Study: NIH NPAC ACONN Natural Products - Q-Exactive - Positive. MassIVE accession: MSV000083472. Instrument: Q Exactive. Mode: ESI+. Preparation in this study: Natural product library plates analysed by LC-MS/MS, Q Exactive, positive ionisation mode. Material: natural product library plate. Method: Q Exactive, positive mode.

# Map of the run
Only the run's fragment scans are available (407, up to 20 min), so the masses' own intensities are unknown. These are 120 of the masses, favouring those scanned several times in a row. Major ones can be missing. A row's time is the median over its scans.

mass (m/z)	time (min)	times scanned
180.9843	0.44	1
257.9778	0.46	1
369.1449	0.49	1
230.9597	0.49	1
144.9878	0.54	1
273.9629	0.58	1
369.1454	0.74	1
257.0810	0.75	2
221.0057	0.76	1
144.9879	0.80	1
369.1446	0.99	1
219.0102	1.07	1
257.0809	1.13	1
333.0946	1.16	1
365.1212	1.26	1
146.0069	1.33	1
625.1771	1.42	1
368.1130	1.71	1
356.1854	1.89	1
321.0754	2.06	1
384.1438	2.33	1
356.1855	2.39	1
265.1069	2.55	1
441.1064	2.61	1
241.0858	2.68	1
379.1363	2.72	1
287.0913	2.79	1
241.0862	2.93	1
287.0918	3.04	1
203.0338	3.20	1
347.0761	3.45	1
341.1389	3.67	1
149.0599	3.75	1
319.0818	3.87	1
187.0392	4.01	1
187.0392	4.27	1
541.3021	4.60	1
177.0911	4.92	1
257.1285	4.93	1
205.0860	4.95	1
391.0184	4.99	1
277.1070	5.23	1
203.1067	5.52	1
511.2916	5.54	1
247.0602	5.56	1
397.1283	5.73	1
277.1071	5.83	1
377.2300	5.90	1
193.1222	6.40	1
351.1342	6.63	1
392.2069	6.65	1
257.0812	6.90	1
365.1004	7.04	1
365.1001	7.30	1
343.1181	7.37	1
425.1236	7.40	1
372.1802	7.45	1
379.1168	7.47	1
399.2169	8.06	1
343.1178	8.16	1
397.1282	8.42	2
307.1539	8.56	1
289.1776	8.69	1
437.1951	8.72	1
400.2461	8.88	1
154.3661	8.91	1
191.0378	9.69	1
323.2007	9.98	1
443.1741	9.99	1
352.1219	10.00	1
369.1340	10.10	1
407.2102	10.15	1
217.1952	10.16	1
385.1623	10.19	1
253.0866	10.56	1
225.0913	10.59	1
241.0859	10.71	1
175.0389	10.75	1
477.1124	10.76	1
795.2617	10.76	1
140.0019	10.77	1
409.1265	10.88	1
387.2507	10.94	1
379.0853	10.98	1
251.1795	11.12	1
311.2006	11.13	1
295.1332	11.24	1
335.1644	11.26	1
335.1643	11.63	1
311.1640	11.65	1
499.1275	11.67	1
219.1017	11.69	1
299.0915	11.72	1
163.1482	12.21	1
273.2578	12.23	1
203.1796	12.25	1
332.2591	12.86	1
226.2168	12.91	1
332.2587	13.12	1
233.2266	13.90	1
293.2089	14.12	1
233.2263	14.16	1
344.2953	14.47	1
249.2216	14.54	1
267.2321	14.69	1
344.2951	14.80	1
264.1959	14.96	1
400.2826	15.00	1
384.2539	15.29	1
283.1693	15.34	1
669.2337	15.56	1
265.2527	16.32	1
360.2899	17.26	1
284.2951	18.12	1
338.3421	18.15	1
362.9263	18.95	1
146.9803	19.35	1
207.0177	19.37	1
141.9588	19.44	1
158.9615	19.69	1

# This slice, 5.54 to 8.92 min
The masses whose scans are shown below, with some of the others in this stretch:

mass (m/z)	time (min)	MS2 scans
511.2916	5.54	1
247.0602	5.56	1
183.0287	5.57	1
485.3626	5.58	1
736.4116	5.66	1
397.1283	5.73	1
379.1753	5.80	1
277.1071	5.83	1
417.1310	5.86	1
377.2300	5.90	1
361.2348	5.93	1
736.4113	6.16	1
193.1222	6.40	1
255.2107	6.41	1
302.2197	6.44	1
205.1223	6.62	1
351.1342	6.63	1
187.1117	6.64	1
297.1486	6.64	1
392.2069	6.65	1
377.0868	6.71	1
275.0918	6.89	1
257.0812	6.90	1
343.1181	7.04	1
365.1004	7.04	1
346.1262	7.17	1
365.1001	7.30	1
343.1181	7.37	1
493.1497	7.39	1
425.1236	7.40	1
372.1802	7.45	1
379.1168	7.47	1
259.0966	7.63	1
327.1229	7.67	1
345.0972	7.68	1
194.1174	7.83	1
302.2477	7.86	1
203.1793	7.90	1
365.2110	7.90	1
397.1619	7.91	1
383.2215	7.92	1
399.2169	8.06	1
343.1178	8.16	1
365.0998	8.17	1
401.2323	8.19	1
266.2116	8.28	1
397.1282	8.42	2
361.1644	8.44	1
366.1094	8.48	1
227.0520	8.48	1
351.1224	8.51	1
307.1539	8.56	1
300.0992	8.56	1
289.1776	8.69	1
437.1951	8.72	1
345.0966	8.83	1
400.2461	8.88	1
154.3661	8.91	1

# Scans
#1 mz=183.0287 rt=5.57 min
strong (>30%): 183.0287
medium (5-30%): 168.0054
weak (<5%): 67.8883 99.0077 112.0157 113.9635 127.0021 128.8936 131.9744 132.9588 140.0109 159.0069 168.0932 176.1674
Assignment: Tentative composition C8H7O5+.
Peaks:
  99.0077: C4H3O3+
  112.0157: C5H4O3+•
  127.0021: C5H3O4+
  140.0109: C6H4O4+•
  168.0054: C7H4O5+•
  183.0287: precursor

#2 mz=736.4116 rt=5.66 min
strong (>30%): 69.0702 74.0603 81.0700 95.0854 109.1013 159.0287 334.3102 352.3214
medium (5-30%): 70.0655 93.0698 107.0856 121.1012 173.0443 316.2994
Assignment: Tentative composition C35H62NO15+.
Peaks:
  69.0702: C5H9+
  70.0655: C4H8N+
  74.0603: C3H8NO+
  81.0700: C6H9+
  93.0698: C7H9+
  95.0854: C7H11+
  107.0856: C8H11+
  109.1013: C8H13+
  121.1012: C9H13+
  159.0287: C6H7O5+
  173.0443: C7H9O5+
  316.2994: C22H38N+
  334.3102: C22H40NO+
  352.3214: C22H42NO2+

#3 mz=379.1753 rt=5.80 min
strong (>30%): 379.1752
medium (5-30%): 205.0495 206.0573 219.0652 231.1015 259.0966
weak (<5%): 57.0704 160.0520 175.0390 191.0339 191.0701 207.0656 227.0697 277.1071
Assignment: Neutral formula C20H26O7 ([M+H]+); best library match [2,3-dihydroxy-1-(7-methoxy-2-oxochromen-6-yl)-3-methylbutyl] 3-methylbutanoate [IIN-based: Match], SMILES COc1cc2oc(=O)ccc2cc1C(OC(=O)CC(C)C)C(O)C(C)(C)O. No standard was run, so an isomer is possible. Class: Coumarins and derivatives.
Peaks:
  57.0704: C4H9+ (piece *CC(C)C)
  175.0390: C10H7O3+ (piece *c1cc2ccc(=O)oc2cc1OC)
  191.0339: C10H7O4+
  191.0701: C11H11O3+
  205.0495: C11H9O4+
  206.0573: C11H10O4+•
  207.0656: C11H11O4+
  219.0652: C12H11O4+
  231.1015: C14H15O3+
  259.0966: C15H15O4+
  277.1071: C15H17O5+ (piece *C(c1cc2ccc(=O)oc2cc1OC)C(O)C(C)(C)O)
  379.1752: precursor

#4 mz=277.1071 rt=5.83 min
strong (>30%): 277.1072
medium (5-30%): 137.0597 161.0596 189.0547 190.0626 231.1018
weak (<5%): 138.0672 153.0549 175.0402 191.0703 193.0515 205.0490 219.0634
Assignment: Ion C15H17O5+, likely [M+H]+ of C15H16O5; structure open. Likely class: Coumarins and derivatives.
Ranked candidates for C15H16O5 [M+H]+:
  COc1cc2oc(=O)ccc2cc1CC(=O)C(C)(C)O (in silico), p=0.14
  C=C(C)C(Cc1cc2ccc(=O)oc2cc1OC)OO, p=0.04
  none of these, p=0.82
Peaks:
  137.0597: C8H9O2+
  138.0672: C8H10O2+•
  153.0549: C8H9O3+
  161.0596: C10H9O2+
  189.0547: C11H9O3+
  190.0626: C11H10O3+•
  191.0703: C11H11O3+
  205.0490: C11H9O4+
  231.1018: C14H15O3+
  277.1072: precursor

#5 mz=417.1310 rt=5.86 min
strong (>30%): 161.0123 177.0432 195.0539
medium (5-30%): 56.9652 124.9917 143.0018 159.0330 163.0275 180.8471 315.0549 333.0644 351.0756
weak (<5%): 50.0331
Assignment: Elutes with scan 3, and the two masses fit one molecule, C20H26O7, as [M+H]+ there and [M+K]+ here. That would make the ion C20H26KO7+.

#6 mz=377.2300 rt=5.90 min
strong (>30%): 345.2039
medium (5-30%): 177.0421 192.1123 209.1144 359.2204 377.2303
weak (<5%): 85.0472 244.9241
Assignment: Tentative composition C20H34NaO5+.
Ranked candidates for C20H34O5 [M+Na]+:
  CC=CCCCCCCCCCC1(OC)C=CC(CC(=O)OC)OO1, p=0.22
  none of these, p=0.78
Peaks:
  209.1144: C10H18NaO3+
  345.2039: C19H30NaO4+
  377.2303: precursor

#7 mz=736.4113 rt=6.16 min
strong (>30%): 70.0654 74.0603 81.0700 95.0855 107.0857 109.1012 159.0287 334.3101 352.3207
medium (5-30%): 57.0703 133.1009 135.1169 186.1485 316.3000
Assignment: Tentative composition C35H62NO15+.
Peaks:
  57.0703: C4H9+
  70.0654: C4H8N+
  74.0603: C3H8NO+
  81.0700: C6H9+
  95.0855: C7H11+
  107.0857: C8H11+
  109.1012: C8H13+
  133.1009: C10H13+
  135.1169: C10H15+
  159.0287: C6H7O5+
  186.1485: C10H20NO2+
  316.3000: C22H38N+
  334.3101: C22H40NO+
  352.3207: C22H42NO2+

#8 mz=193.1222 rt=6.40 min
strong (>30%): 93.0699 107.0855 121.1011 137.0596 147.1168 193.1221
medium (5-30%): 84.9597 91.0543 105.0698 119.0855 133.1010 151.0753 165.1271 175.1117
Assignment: Tentative composition C12H17O2+. This spectrum alone may not be enough to confirm it.
Peaks:
  91.0543: C7H7+
  93.0699: C7H9+
  105.0698: C8H9+
  107.0855: C8H11+
  119.0855: C9H11+
  121.1011: C9H13+
  133.1010: C10H13+
  137.0596: C8H9O2+
  147.1168: C11H15+
  151.0753: C9H11O2+
  165.1271: C11H17O+
  175.1117: C12H15O+
  193.1221: precursor

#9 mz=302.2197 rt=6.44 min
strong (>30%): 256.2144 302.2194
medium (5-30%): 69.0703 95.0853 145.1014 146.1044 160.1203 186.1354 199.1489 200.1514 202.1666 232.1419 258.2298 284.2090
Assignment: Losses from the precursor: H2O to 284.2090, CO2 to 258.2298, CH2O2 to 256.2144. Low-mass fragments fit 95.0853 C7H11+, 69.0703 C5H9+.

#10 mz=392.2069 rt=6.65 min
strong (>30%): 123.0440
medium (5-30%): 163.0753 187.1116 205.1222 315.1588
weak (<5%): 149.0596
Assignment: [M+NH4]+ of 1,7-bis(3,4-dihydroxyphenyl)heptan-3-yl acetate (C21H26O6); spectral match. CC(=O)OC(CCCCc1ccc(O)c(O)c1)CCc1ccc(O)c(O)c1. Class: Diarylheptanoids.
Peaks:
  123.0440: C7H7O2+ (piece *Cc1ccc(O)c(O)c1)
  149.0596: C9H9O2+
  163.0753: C10H11O2+
  187.1116: C13H15O+
  205.1222: C13H17O2+
  315.1588: C19H23O4+ (piece *C(CCCCc1ccc(O)c(O)c1)CCc1ccc(O)c(O)c1)

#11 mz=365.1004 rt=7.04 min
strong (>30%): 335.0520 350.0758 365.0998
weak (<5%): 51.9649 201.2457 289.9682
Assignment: Tentative composition C19H18NaO6+.
Ranked candidates for C19H18O6 [M+Na]+:
  zapotin, COc1cccc(OC)c1-c1cc(=O)c2c(OC)c(OC)ccc2o1, p=0.32
  none of these, p=0.68
Peaks:
  335.0520: C17H12NaO6+
  350.0758: C18H15NaO6+•
  365.0998: precursor

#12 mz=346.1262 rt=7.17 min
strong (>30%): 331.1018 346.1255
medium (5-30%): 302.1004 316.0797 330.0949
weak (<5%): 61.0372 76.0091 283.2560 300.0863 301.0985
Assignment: Formula candidates: C11H25NO9P+ 0.49; C16H21NNaO6+ 0.15.

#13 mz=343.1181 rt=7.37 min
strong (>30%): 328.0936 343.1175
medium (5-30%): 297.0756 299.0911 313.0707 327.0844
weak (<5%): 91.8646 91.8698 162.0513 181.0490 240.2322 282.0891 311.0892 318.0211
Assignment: Ion C19H19O6+, likely [M+H]+ of C19H18O6; structure open. Likely class: Flavonoids.
Ranked candidates for C19H18O6 [M+H]+:
  zapotin, COc1cccc(OC)c1-c1cc(=O)c2c(OC)c(OC)ccc2o1, p=0.11
  none of these, p=0.89
Peaks:
  181.0490: C9H9O4+
  282.0891: C17H14O4+•
  297.0756: C17H13O5+
  299.0911: C17H15O5+
  313.0707: C17H13O6+
  328.0936: C18H16O6+•
  343.1175: precursor

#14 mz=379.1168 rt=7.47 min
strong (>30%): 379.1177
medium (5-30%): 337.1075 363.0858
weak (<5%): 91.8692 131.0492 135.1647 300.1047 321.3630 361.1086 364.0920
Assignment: Formula candidates: C22H19O6+ 0.66. If C22H19O6+: assigned ions: 363.0858 C21H15O6+, 337.1075 C20H17O5+, 131.0492 C9H7O+.

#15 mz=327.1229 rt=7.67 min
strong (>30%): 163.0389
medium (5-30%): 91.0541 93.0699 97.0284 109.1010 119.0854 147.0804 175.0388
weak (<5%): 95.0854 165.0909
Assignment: C19H18O5, seen as [M+H]+. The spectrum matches 7-[(E)-3-methyl-4-(4-methyl-5-oxo-2H-furan-2-yl)but-2-enoxy]chromen-2-one, CC(=CCOc1ccc2ccc(=O)oc2c1)CC1C=C(C)C(=O)O1 (MSI level 2). A positional isomer or stereoisomer could give the same spectrum. Belongs to Phenylpropanoids and polyketides > Coumarins and derivatives.
Peaks:
  91.0541: C7H7+
  93.0699: C7H9+
  95.0854: C7H11+
  97.0284: C5H5O2+ (piece *C1C=C(C)C(=O)O1)
  109.1010: C8H13+
  119.0854: C9H11+
  147.0804: C10H11O+
  163.0389: C9H7O3+ (piece *Oc1ccc2ccc(=O)oc2c1)
  175.0388: C10H7O3+

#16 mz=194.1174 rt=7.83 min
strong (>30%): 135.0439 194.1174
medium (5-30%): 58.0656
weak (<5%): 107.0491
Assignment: [M]+ of C11H16NO2; best candidate, uncertain: (4-carboxyphenyl)methyl-trimethylazanium, C[N+](C)(C)Cc1ccc(C(=O)O)cc1.
Ranked candidates for C11H16NO2 [M]+:
  (4-carboxyphenyl)methyl-trimethylazanium, C[N+](C)(C)Cc1ccc(C(=O)O)cc1, p=0.58
  (3-carboxyphenyl)methyl-trimethylazanium, C[N+](C)(C)Cc1cccc(C(=O)O)c1, p=0.06
  none of these, p=0.36
Peaks:
  58.0656: C3H8N+
  107.0491: C7H7O+
  135.0439: C8H7O2+
  194.1174: precursor

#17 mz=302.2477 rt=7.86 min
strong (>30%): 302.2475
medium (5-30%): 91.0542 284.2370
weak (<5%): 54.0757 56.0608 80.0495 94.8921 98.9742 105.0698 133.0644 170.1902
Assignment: The ion is C20H32NO+.
Peaks:
  91.0542: C7H7+
  105.0698: C8H9+
  133.0644: C9H9O+
  170.1902: C11H24N+
  284.2370: C20H30N+
  302.2475: precursor

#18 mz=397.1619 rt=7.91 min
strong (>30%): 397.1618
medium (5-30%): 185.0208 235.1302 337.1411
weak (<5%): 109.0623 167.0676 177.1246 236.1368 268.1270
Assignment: Ion C21H26NaO6+, likely [M+Na]+ of C21H26O6; structure open. Likely class: Coumarins and derivatives.
Ranked candidates for C21H26O6 [M+Na]+:
  CC(=O)OC(C)(C)C(O)CCC(C)=CCOc1ccc2ccc(=O)oc2c1 (in silico), p=0.10
  CC(=O)OC(CCC(C)=CCOc1ccc2ccc(=O)oc2c1)C(C)(C)O (in silico), p=0.09
  none of these, p=0.81
Peaks:
  109.0623: C5H10NaO+
  167.0676: C7H12NaO3+
  177.1246: C10H18NaO+
  185.0208: C9H6NaO3+
  235.1302: C12H20NaO3+
  337.1411: C19H22NaO4+
  397.1618: precursor

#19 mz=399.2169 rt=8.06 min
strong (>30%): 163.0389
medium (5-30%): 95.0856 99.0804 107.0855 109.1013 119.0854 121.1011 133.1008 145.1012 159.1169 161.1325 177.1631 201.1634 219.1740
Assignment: Ion C24H31O5+, likely [M+H]+ of C24H30O5; structure open. Likely class: Coumarins and derivatives.
Ranked candidates for C24H30O5 [M+H]+:
  Gumosin, CC1(O)C=CC2C(C)(C)C(O)CCC2(C)C1COc1ccc2ccc(=O)oc2c1, p=0.05
  C=C(C)C(CCC(C)=CCCC(C)=CCOc1ccc2ccc(=O)oc2c1)OO, p=0.04
  CC(=CCCC(C)=CCOc1ccc2ccc(=O)oc2c1)CC=CC(C)(C)OO, p=0.04
  none of these, p=0.87
Peaks:
  95.0856: C7H11+
  99.0804: C6H11O+
  107.0855: C8H11+
  109.1013: C8H13+
  119.0854: C9H11+
  121.1011: C9H13+
  133.1008: C10H13+
  145.1012: C11H13+
  159.1169: C12H15+
  161.1325: C12H17+
  163.0389: C9H7O3+
  177.1631: C13H21+
  201.1634: C15H21+
  219.1740: C15H23O+

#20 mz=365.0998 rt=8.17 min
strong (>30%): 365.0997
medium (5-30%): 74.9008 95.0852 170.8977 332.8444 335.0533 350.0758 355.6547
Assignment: Ion C19H18NaO6+, likely [M+Na]+ of C19H18O6; structure open. Likely class: Flavonoids.
Ranked candidates for C19H18O6 [M+Na]+:
  zapotin, COc1cccc(OC)c1-c1cc(=O)c2c(OC)c(OC)ccc2o1, p=0.30
  Scutellarein tetramethyl ether, COc1ccc(-c2cc(=O)c3c(OC)c(OC)c(OC)cc3o2)cc1, p=0.05
  6-Demethoxytangeretin, COc1ccc(-c2cc(=O)c3c(OC)cc(OC)c(OC)c3o2)cc1, p=0.04
  none of these, p=0.61
Peaks:
  95.0852: C7H11+
  335.0533: C17H12NaO6+
  350.0758: C18H15NaO6+•
  365.0997: precursor

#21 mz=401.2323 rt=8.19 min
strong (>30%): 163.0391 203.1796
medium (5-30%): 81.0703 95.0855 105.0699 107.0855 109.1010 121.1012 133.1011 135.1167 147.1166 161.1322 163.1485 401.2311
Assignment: Level 2: 7-[(2,6-dihydroxy-2,5,5,8a-tetramethyl-3,4,4a,6,7,8-hexahydro-1H-naphthalen-1-yl)methoxy]chromen-2-one | C24H32O5 | [M+H]+ | CC1(O)CCC2C(C)(C)C(O)CCC2(C)C1COc1ccc2ccc(=O)oc2c1. Compound class: Phenylpropanoids and polyketides / Coumarins and derivatives.
Peaks:
  81.0703: C6H9+
  95.0855: C7H11+
  105.0699: C8H9+
  107.0855: C8H11+
  109.1010: C8H13+
  121.1012: C9H13+
  133.1011: C10H13+
  135.1167: C10H15+
  147.1166: C11H15+
  161.1322: C12H17+
  163.0391: C9H7O3+ (piece *Oc1ccc2ccc(=O)oc2c1)
  163.1485: C12H19+
  203.1796: C15H23+
  401.2311: precursor

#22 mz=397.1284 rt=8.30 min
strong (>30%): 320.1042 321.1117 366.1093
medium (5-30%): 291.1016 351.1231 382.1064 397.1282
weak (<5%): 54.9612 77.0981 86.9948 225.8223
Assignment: The ion is C22H21O7+. Likely class: Lignan lactones.
Peaks:
  291.1016: C19H15O3+
  320.1042: C20H16O4+•
  321.1117: C20H17O4+
  351.1231: C21H19O5+
  366.1093: C21H18O6+•
  397.1282: precursor

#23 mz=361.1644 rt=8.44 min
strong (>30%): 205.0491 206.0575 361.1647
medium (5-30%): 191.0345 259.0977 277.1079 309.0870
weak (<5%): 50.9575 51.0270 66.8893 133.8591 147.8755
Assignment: Ion C20H25O6+, likely [M+H]+ of C20H24O6; structure open.
Peaks:
  191.0345: C10H7O4+
  205.0491: C11H9O4+
  206.0575: C11H10O4+•
  277.1079: C15H17O5+
  361.1647: precursor

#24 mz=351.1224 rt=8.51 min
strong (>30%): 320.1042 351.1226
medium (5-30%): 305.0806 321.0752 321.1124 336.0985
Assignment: Tentative composition C21H19O5+.
Peaks:
  305.0806: C19H13O4+
  320.1042: C20H16O4+•
  321.0752: C19H13O5+
  321.1124: C20H17O4+
  351.1226: precursor

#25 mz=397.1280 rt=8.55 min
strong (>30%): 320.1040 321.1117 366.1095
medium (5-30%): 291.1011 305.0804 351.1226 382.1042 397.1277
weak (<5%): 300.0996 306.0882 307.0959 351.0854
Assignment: The ion is C22H21O7+. Likely class: Lignan lactones.
Peaks:
  291.1011: C19H15O3+
  305.0804: C19H13O4+
  307.0959: C19H15O4+
  320.1040: C20H16O4+•
  321.1117: C20H17O4+
  351.1226: C21H19O5+
  366.1095: C21H18O6+•
  397.1277: precursor

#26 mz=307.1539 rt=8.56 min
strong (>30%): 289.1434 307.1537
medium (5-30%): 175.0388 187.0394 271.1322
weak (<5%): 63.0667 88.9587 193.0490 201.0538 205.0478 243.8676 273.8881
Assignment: Ion C17H23O5+, likely [M+H]+ of C17H22O5; structure open.
Peaks:
  175.0388: C10H7O3+
  193.0490: C10H9O4+
  271.1322: C17H19O3+
  289.1434: C17H21O4+
  307.1537: precursor

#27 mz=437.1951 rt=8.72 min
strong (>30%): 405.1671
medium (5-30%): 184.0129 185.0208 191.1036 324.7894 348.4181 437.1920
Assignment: Ion C24H30NaO6+, likely [M+Na]+ of C24H30O6; structure open.
Peaks:
  184.0129: C9H5NaO3+•
  185.0208: C9H6NaO3+
  191.1036: C10H16NaO2+
  405.1671: C23H26NaO5+
  437.1920: precursor

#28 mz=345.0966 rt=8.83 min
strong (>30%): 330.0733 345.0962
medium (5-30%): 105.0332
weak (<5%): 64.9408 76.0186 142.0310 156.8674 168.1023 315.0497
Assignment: Tentatively Ayanin, COc1cc(O)c2c(=O)c(OC)c(-c3ccc(OC)c(O)c3)oc2c1 or a related isomer (C18H16O7, [M+H]+). Likely class: Flavonoids.
Ranked candidates for C18H16O7 [M+H]+:
  Ayanin, COc1cc(O)c2c(=O)c(OC)c(-c3ccc(OC)c(O)c3)oc2c1, p=0.29
  Cirsilineol, COc1cc(-c2cc(=O)c3c(O)c(OC)c(OC)cc3o2)ccc1O, p=0.10
  Eupatorin, COc1ccc(-c2cc(=O)c3c(O)c(OC)c(OC)cc3o2)cc1O, p=0.08
  Pachypodol, COc1cc(O)c2c(=O)c(OC)c(-c3ccc(O)c(OC)c3)oc2c1, p=0.04
  none of these, p=0.49
Peaks:
  105.0332: C7H5O+
  315.0497: C16H11O7+
  330.0733: C17H14O7+•
  345.0962: precursor

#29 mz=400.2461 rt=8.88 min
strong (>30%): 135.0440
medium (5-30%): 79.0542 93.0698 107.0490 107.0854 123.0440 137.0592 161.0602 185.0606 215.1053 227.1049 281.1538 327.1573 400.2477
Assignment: Tentative composition C22H35NNaO4+. Another ion of the same compound would help confirm this.
Peaks:
  79.0542: C6H7+
  93.0698: C7H9+
  107.0490: C7H7O+
  107.0854: C8H11+
  123.0440: C7H7O2+
  135.0440: C8H7O2+
  137.0592: C8H9O2+
  161.0602: C10H9O2+
  185.0606: C12H9O2+
  227.1049: C13H16NaO2+
  281.1538: C19H21O2+
  327.1573: C18H24NaO4+
  400.2477: precursor

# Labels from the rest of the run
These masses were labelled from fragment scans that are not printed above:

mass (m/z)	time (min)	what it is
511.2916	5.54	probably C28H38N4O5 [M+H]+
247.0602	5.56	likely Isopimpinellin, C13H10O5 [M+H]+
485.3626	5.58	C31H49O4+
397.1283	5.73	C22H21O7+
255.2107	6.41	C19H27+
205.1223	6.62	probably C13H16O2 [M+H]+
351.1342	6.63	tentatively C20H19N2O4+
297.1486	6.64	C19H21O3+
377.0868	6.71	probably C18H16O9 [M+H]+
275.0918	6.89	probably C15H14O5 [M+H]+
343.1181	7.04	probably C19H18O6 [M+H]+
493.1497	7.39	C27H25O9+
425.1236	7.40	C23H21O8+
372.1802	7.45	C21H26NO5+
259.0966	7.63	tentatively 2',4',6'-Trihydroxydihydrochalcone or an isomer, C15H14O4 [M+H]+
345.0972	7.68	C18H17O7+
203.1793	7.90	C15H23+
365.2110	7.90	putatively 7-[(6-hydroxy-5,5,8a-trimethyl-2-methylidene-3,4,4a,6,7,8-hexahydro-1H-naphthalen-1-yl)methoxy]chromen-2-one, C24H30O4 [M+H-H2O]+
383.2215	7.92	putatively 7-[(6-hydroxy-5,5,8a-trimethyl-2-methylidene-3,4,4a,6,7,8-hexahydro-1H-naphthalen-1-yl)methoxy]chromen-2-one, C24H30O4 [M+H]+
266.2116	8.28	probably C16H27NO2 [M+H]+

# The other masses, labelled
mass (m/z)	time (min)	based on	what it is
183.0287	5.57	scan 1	tentatively C8H7O5+
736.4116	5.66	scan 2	tentatively C35H62NO15+
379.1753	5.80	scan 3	putatively [2,3-dihydroxy-1-(7-methoxy-2-oxochromen-6-yl)-3-methylbutyl] 3-methylbutanoate [IIN-based: Match], C20H26O7 [M+H]+
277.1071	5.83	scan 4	probably C15H16O5 [M+H]+
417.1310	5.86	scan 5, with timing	probably [M+K]+ of the molecule that gives 379.1753 (C20H26O7)
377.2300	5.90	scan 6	tentatively C20H34NaO5+
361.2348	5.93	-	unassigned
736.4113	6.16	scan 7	tentatively C35H62NO15+
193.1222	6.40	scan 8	tentatively C12H17O2+
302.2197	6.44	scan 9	unassigned
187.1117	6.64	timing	probably [M+H-H2O]+ of the molecule that gives 205.1223 (C13H16O2)
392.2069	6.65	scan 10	putatively 1,7-bis(3,4-dihydroxyphenyl)heptan-3-yl acetate, C21H26O6 [M+NH4]+
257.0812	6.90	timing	probably [M+H-H2O]+ of the molecule that gives 275.0918 (C15H14O5)
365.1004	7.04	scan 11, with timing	probably [M+Na]+ of the molecule that gives 343.1181 (C19H18O6)
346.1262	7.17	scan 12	unassigned
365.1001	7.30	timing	probably [M+Na]+ of the molecule that gives 343.1181 (C19H18O6)
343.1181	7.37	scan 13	probably C19H18O6 [M+H]+
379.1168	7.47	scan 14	unassigned
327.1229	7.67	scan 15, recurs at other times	putatively 7-[(E)-3-methyl-4-(4-methyl-5-oxo-2H-furan-2-yl)but-2-enoxy]chromen-2-one, C19H18O5 [M+H]+ (perhaps background, or a peak's tail)
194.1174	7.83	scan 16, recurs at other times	tentatively (4-carboxyphenyl)methyl-trimethylazanium, C11H16NO2 [M]+, usually a lab contaminant (perhaps background, or a peak's tail)
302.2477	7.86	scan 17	C20H32NO+
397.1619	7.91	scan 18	probably C21H26O6 [M+Na]+
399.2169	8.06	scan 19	probably C24H30O5 [M+H]+
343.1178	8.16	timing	probably [M+H]+ of the molecule that gives 365.0998 (C19H18O6)
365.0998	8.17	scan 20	probably C19H18O6 [M+Na]+
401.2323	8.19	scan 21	putatively 7-[(2,6-dihydroxy-2,5,5,8a-tetramethyl-3,4,4a,6,7,8-hexahydro-1H-naphthalen-1-yl)methoxy]chromen-2-one, C24H32O5 [M+H]+
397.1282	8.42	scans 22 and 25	C22H21O7+
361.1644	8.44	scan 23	probably C20H24O6 [M+H]+
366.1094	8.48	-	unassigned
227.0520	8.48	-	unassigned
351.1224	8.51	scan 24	tentatively C21H19O5+
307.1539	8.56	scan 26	probably C17H22O5 [M+H]+
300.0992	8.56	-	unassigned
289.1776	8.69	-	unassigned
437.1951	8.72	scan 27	probably C24H30O6 [M+Na]+
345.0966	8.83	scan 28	tentatively Ayanin or an isomer, C18H16O7 [M+H]+
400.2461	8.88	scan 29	tentatively C22H35NNaO4+
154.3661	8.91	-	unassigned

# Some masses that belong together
- At 5.80 min, 2 masses probably come from one molecule, putatively [2,3-dihydroxy-1-(7-methoxy-2-oxochromen-6-yl)-3-methylbutyl] 3-methylbutanoate [IIN-based: Match] (C20H26O7): 379.1753 [M+H]+ and 417.1310 [M+K]+.
- At 6.62 min, 2 masses probably come from one molecule, C13H16O2: 205.1223 [M+H]+ and 187.1117 [M+H-H2O]+.
- At 6.89 min, 2 masses probably come from one molecule, C15H14O5: 275.0918 [M+H]+ and 257.0812 [M+H-H2O]+.
- At 7.04 min, 2 masses probably come from one molecule, C19H18O6: 343.1181 [M+H]+ and 365.1004 [M+Na]+.
- At 7.37 min, 2 masses probably come from one molecule, C19H18O6: 343.1181 [M+H]+ and 365.1001 [M+Na]+.
- At 8.17 min, 2 masses probably come from one molecule, C19H18O6: 365.0998 [M+Na]+ and 343.1178 [M+H]+.